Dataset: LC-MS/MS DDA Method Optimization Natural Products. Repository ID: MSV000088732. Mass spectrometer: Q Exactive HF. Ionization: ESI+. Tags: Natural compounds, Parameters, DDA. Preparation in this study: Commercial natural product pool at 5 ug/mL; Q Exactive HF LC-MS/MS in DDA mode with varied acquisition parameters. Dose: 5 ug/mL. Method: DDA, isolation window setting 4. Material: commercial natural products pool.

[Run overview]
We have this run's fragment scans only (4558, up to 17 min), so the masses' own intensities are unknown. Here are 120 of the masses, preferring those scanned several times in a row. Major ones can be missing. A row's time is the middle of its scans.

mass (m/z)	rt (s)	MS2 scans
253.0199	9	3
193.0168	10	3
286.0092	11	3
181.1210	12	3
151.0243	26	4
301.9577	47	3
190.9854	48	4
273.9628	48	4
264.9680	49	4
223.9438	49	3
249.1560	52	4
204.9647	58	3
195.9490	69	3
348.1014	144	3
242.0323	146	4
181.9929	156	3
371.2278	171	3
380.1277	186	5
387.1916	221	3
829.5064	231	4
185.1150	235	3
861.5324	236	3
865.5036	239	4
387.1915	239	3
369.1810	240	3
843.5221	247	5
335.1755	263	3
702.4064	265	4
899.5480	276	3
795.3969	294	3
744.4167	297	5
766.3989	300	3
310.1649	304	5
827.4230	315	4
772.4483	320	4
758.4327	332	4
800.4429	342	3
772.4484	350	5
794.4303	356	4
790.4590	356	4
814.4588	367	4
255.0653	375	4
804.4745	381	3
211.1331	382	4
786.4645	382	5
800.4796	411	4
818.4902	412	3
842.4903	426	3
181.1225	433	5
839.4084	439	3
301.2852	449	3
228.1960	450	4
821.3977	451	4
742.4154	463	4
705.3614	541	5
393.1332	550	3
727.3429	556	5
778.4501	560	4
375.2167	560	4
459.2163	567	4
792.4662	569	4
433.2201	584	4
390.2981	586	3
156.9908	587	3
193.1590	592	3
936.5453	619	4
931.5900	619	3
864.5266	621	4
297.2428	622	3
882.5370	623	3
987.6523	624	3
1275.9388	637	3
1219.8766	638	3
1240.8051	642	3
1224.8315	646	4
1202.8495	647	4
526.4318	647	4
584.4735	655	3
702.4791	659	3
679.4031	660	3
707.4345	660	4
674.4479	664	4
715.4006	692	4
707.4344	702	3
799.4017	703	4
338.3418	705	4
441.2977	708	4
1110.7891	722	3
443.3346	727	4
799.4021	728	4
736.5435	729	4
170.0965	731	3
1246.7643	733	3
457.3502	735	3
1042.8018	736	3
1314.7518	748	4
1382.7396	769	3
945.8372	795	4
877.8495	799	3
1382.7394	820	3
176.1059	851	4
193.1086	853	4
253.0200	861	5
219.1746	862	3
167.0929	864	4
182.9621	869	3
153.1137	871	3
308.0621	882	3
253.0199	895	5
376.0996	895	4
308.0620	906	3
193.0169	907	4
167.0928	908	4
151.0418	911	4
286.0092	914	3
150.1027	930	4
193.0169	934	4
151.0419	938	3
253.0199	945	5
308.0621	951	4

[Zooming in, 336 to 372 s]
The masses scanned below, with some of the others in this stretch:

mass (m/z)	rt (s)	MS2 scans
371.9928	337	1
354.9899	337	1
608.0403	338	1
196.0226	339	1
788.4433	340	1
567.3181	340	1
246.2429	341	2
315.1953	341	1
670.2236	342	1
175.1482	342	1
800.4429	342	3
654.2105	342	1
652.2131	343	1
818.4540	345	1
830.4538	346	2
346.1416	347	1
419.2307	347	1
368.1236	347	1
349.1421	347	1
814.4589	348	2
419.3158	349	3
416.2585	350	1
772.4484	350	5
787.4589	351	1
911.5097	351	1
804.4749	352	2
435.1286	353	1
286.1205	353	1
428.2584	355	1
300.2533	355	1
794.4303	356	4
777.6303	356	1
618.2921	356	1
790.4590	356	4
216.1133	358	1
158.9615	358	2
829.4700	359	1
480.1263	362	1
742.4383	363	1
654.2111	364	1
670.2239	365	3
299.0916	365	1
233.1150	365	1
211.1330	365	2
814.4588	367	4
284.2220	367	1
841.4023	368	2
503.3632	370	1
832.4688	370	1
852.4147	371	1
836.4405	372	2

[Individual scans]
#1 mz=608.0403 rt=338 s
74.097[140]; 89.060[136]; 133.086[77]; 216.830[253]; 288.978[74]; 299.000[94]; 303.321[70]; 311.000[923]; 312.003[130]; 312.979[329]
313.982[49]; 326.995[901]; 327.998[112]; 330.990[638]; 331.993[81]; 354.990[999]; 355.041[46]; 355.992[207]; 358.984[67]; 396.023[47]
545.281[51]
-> Low-mass fragments fit 133.086 C6H13O3+, 89.060 C4H9O2+.

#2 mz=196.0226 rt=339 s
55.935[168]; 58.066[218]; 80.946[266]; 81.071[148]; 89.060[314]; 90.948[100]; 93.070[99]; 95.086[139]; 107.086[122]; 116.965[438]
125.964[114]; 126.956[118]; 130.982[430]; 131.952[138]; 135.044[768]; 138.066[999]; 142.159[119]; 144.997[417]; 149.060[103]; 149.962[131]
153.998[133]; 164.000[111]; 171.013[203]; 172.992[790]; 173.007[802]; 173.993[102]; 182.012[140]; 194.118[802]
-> Not annotated.

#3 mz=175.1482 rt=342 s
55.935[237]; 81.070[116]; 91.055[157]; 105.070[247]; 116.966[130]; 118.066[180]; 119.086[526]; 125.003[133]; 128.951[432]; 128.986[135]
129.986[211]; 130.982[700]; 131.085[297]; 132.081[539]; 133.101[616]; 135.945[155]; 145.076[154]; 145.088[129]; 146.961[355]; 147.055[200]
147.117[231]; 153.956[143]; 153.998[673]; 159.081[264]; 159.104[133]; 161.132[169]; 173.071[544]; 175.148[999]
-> Tentative composition C13H19+.

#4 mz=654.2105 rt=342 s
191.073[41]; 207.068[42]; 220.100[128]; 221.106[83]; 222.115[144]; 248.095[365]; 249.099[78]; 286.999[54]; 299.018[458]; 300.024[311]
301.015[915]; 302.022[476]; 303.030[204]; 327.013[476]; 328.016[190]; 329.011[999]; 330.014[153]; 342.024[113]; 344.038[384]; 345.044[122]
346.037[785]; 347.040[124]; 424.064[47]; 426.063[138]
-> Tentative composition C32H39BrN5O5+. The selected precursor is its M+2 isotope peak. Confidence 0.69.

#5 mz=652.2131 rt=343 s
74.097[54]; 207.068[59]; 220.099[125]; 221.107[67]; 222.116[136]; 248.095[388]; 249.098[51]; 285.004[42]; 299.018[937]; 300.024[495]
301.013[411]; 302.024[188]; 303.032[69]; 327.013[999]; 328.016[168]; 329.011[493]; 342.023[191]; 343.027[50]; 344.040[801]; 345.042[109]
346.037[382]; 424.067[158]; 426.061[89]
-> Likely formula C32H38BrN5O5 ([M+H]+, ion C32H39BrN5O5+). Confidence 0.74.
Peaks:
74.097 = C4H12N+
220.099 = C15H12N2+•
222.116 = C15H14N2+•
248.095 = C16H12N2O+•
299.018 = C15H12BrN2+
327.013 = C16H12BrN2O+
342.023 = C16H13BrN3O+
344.040 = C16H15BrN3O+
424.067 = C21H19BrN3O2+
Candidates for C32H38BrN5O5 [M+H]+, with the chance of each:
CC(C)CC1C(=O)N2CCCC2C2(O)OC(NC(=O)C3=CN(C)C4Cc5c(Br)[nH]c6cccc(c56)C4=C3)(C(C)C)C(=O)N12 (in silico) 7%
CCC(C)C1C(=O)N2CCCC2C2(O)OC(NC(=O)C3=CN(C)C4Cc5c(Br)[nH]c6cccc(c56)C4=C3)(C(C)C)C(=O)N12 (in silico) 3%
not listed 90%

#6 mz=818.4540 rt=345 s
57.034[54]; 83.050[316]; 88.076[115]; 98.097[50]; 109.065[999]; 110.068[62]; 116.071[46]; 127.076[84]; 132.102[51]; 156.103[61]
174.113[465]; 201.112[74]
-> The ion is C40H68NO16+. Confidence 1.00. Class: Carboxylic acids and derivatives.
Peaks:
57.034 = C3H5O+
83.050 = C5H7O+
88.076 = C4H10NO+
98.097 = C6H12N+
109.065 = C7H9O+
116.071 = C5H10NO2+
127.076 = C7H11O2+
132.102 = C6H14NO2+
156.103 = C8H14NO2+
174.113 = C8H16NO3+
201.112 = C10H17O4+

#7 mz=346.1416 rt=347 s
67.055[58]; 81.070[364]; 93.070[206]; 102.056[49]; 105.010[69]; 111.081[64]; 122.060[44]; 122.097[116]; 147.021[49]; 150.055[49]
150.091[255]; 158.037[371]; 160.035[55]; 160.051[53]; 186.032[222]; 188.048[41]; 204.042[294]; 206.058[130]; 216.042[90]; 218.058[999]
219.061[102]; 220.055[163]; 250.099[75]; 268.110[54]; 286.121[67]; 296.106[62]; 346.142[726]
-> Tentatively COC(=O)C1(C(O)C2C=CCCC2)NC(=O)C(CCCl)C1(C)O or a related isomer (C16H24ClNO5, [M+H]+). Confidence 0.52. Class: Carboxylic acids and derivatives.
Peaks:
67.055 = C5H7+
81.070 = C6H9+
93.070 = C7H9+
102.056 = C4H8NO2+
105.010 = C4H6ClO+
111.081 = C7H11O+
122.060 = C7H8NO+
122.097 = C8H12N+
147.021 = C6H8ClO2+ loss of C10H17NO3
150.055 = C8H8NO2+ loss of C8H17ClO3
150.091 = C9H12NO+ loss of C7H13ClO4
158.037 = C7H9ClNO+ loss of C9H16O4
186.032 = C8H9ClNO2+ loss of C8H16O3
188.048 = C8H11ClNO2+ loss of C8H14O3
204.042 = C8H11ClNO3+ loss of C8H14O2
206.058 = C8H13ClNO3+ loss of C8H12O2
216.042 = C9H11ClNO3+ loss of C7H14O2
218.058 = C9H13ClNO3+ loss of C7H12O2
250.099 = C14H17ClNO+
268.110 = C14H19ClNO2+ loss of C2H6O3
286.121 = C14H21ClNO3+ loss of C2H4O2
296.106 = C15H19ClNO3+
346.142 = precursor
Candidates for C16H24ClNO5 [M+H]+, with the chance of each:
COC(=O)C1(C(O)C2C=CCCC2)NC(=O)C(CCCl)C1(C)O 42%
not listed 58%

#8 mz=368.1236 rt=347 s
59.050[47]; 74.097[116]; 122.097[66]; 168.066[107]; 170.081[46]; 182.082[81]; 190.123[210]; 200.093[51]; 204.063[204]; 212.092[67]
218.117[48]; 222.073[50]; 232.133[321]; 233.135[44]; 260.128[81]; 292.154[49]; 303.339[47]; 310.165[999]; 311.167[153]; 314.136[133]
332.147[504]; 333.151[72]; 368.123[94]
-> Appears at about the same time as scan 7, and the two masses fit one molecule, C16H24ClNO5, as [M+H]+ there and [M+Na]+ here. The ion is then C16H24ClNNaO5+.
Peaks:
59.050 = C3H7O+
74.097 = C4H12N+
122.097 = C8H12N+
168.066 = C8H10NO3+
170.081 = C8H12NO3+ loss of C8H12ClNaO2
182.082 = C9H12NO3+ loss of C7H12ClNaO2
190.123 = C12H16NO+ loss of C4H8ClNaO4
200.093 = C9H14NO4+ loss of C7H10ClNaO
204.063 = C9H11NNaO3+ loss of C7H13ClO2
212.092 = C10H14NO4+ loss of C6H10ClNaO
218.117 = C13H16NO2+
232.133 = C14H18NO2+
260.128 = C15H18NO3+
292.154 = C16H22NO4+
310.165 = C16H24NO5+ loss of ClNa
332.147 = C16H23NNaO5+ loss of HCl
368.123 = precursor
Candidates for C16H24ClNO5 [M+Na]+, with the chance of each:
COC(=O)C1(C(O)C2C=CCCC2)NC(=O)C(CCCl)C1(C)O 24%
not listed 76%

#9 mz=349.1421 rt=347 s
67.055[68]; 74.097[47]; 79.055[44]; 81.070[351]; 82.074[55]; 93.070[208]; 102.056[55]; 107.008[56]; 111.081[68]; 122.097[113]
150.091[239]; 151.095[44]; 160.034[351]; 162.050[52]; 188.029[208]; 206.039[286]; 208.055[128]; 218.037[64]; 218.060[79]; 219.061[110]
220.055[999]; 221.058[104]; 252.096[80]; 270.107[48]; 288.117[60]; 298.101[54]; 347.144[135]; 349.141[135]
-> Low-mass fragments fit 150.091 C9H12NO+, 122.097 C8H12N+, 111.081 C7H11O+, 102.056 C4H8NO2+, 93.070 C7H9+.

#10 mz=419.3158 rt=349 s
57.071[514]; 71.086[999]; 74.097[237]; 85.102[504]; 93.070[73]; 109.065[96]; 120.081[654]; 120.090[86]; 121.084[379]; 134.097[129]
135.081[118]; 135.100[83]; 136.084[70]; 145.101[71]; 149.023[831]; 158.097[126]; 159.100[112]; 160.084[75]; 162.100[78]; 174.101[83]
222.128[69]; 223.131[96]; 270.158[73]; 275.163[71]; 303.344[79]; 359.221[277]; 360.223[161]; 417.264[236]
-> Low-mass fragments fit 158.097 C11H12N+, 145.101 C11H13+, 135.081 C9H11O+, 134.097 C9H12N+, 120.081 C8H10N+, 109.065 C7H9O+, 93.070 C7H9+, 85.102 C6H13+.

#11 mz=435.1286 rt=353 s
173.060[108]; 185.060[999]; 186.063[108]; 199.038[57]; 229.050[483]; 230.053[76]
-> The ion is C21H23O10+. Confidence 0.93.
Peaks:
173.060 = C11H9O2+
185.060 = C12H9O2+
199.038 = C12H7O3+
229.050 = C13H9O4+
Candidates for C21H22O10 [M+H]+, with the chance of each:
CC1OCC2OC(OC3c4cc5c(cc4C=C4C(=O)OCC43)OCO5)C(O)C(O)C2O1 (in silico) 13%
not listed 87%

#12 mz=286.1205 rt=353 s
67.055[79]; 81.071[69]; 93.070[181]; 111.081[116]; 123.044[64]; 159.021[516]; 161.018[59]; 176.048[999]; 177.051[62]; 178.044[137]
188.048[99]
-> Formula only (level 4): C13H20NO4P, [M+H]+.
Peaks:
67.055 = C5H7+
81.071 = C6H9+
93.070 = C7H9+ loss of C6H12NO4P
111.081 = C7H11O+ loss of C6H10NO3P
159.021 = C6H8O3P+ loss of C7H13NO
176.048 = C6H11NO3P+ loss of C7H10O
188.048 = C7H11NO3P+ loss of C6H10O

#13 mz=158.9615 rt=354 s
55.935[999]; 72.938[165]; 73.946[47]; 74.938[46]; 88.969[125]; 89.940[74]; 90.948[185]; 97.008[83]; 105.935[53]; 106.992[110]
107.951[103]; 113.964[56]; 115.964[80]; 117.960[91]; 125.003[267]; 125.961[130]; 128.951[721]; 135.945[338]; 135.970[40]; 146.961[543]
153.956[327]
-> Reads as salt cluster ion. Confidence 0.80.

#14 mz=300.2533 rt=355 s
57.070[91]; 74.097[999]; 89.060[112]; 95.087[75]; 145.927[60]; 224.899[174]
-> The ion is C17H34NO3+. Confidence 1.00.
Peaks:
57.070 = C4H9+
74.097 = C4H12N+
95.087 = C7H11+

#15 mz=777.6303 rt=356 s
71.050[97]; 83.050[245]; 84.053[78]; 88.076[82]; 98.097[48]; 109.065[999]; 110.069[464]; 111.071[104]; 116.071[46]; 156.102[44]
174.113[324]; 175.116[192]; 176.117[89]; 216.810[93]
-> Low-mass fragments fit 174.113 C8H16NO3+, 109.065 C7H9O+, 83.050 C5H7O+.

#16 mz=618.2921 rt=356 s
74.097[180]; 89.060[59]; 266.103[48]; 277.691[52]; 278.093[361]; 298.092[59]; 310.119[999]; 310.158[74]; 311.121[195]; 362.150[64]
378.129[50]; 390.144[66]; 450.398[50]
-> Low-mass fragments fit 89.060 C4H9O2+, 74.097 C4H12N+.

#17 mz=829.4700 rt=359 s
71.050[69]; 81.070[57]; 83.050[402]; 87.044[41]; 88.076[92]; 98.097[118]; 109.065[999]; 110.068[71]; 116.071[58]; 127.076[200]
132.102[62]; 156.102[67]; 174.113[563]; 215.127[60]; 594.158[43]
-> The ion is C41H69N2O15+. Confidence 0.95.
Peaks:
71.050 = C4H7O+
81.070 = C6H9+
83.050 = C5H7O+
87.044 = C4H7O2+
88.076 = C4H10NO+
98.097 = C6H12N+
109.065 = C7H9O+
116.071 = C5H10NO2+
127.076 = C7H11O2+
132.102 = C6H14NO2+
156.102 = C8H14NO2+
174.113 = C8H16NO3+
215.127 = C11H19O4+

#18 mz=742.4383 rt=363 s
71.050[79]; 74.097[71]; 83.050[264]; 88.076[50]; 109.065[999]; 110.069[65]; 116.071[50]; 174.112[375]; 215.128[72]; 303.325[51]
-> The ion is C38H64NO13+. Confidence 0.97. Class: Organooxygen compounds.
Peaks:
71.050 = C4H7O+
74.097 = C4H12N+
83.050 = C5H7O+
88.076 = C4H10NO+
109.065 = C7H9O+
116.071 = C5H10NO2+
174.112 = C8H16NO3+
215.128 = C11H19O4+

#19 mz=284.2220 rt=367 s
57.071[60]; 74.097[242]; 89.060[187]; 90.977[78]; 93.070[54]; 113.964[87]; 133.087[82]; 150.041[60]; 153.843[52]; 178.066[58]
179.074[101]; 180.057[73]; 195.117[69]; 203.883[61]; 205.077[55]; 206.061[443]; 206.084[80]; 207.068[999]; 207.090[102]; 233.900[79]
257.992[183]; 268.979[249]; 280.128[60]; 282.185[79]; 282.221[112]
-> Tentative composition C16H30NO3+. The call may need more than this one scan. Much of the strong signal is not assigned to this ion.

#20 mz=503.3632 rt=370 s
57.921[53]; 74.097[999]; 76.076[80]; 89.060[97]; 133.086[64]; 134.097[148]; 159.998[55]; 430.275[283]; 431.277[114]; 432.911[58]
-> Low-mass fragments fit 134.097 C9H12N+, 133.086 C6H13O3+, 89.060 C4H9O2+, 76.076 C3H10NO+.

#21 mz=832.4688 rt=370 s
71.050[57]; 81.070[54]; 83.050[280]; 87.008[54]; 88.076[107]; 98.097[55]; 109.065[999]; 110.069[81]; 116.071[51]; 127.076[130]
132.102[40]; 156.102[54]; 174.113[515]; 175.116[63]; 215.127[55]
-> The ion is C41H70NO16+. Confidence 1.00. Class: Carboxylic acids and derivatives.
Peaks:
71.050 = C4H7O+
81.070 = C6H9+
83.050 = C5H7O+
87.008 = C3H3O3+
88.076 = C4H10NO+
98.097 = C6H12N+
109.065 = C7H9O+
116.071 = C5H10NO2+
127.076 = C7H11O2+
132.102 = C6H14NO2+
156.102 = C8H14NO2+
174.113 = C8H16NO3+
215.127 = C11H19O4+

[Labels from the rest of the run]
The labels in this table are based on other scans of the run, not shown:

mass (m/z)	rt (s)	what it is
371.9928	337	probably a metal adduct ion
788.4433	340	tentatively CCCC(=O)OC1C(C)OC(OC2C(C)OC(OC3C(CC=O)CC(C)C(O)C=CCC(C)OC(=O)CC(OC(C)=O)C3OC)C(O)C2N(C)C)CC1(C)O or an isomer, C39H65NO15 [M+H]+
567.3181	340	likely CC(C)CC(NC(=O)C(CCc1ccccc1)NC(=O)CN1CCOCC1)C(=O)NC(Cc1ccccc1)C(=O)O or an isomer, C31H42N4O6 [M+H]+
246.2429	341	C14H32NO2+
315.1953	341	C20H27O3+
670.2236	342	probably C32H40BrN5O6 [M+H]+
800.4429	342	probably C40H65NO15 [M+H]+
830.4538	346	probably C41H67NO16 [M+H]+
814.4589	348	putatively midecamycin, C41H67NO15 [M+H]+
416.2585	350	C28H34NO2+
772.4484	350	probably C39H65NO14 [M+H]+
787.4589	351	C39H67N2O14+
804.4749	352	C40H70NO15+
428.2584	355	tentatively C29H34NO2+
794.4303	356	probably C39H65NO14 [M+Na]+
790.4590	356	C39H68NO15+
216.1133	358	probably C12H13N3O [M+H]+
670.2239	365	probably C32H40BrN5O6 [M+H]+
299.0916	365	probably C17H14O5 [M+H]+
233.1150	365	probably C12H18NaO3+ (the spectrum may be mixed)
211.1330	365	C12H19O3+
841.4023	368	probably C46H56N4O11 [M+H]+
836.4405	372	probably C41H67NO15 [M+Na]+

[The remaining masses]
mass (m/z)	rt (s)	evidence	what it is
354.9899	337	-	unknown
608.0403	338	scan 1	unknown
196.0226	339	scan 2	unknown
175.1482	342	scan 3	tentatively C13H19+
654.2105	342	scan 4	perhaps an isotope peak of C32H39BrN5O5+
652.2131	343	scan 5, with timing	probably [M+H-H2O]+ of the molecule that gives 670.2236 (C32H40BrN5O6)
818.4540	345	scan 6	C40H68NO16+
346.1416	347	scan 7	tentatively COC(=O)C1(C(O)C2C=CCCC2)NC(=O)C(CCCl)C1(C)O or an isomer, C16H24ClNO5 [M+H]+
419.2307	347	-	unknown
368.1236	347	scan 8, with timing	probably [M+Na]+ of the molecule that gives 346.1416 (tentatively COC(=O)C1(C(O)C2C=CCCC2)NC(=O)C(CCCl)C1(C)O or an isomer)
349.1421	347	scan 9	unknown
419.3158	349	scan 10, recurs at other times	unknown (perhaps background, or a peak's tail)
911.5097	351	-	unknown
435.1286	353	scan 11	C21H23O10+
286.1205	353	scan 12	probably C13H20NO4P [M+H]+
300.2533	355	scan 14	C17H34NO3+
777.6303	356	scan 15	unknown
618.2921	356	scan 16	unknown
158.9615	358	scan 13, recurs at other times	probably a salt cluster ion (perhaps background, or a peak's tail)
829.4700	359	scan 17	C41H69N2O15+
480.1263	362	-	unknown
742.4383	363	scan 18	C38H64NO13+
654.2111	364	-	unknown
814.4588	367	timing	probably [M+H]+ of the molecule that gives 836.4405 (C41H67NO15)
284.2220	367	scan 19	tentatively C16H30NO3+ (the spectrum may be mixed)
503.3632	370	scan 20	unknown
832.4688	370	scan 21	C41H70NO16+
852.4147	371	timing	probably [M+K]+ of the molecule that gives 836.4405 (C41H67NO15)

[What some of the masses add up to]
- At 342 s, 2 masses probably come from one molecule, C32H40BrN5O6: 670.2236 [M+H]+ and 652.2131 [M+H-H2O]+.
- At 347 s, 2 masses probably come from one molecule, tentatively COC(=O)C1(C(O)C2C=CCCC2)NC(=O)C(CCCl)C1(C)O or an isomer (C16H24ClNO5): 346.1416 [M+H]+ and 368.1236 [M+Na]+.
- At 372 s, 3 masses probably come from one molecule, C41H67NO15: 836.4405 [M+Na]+, 814.4588 [M+H]+ and 852.4147 [M+K]+.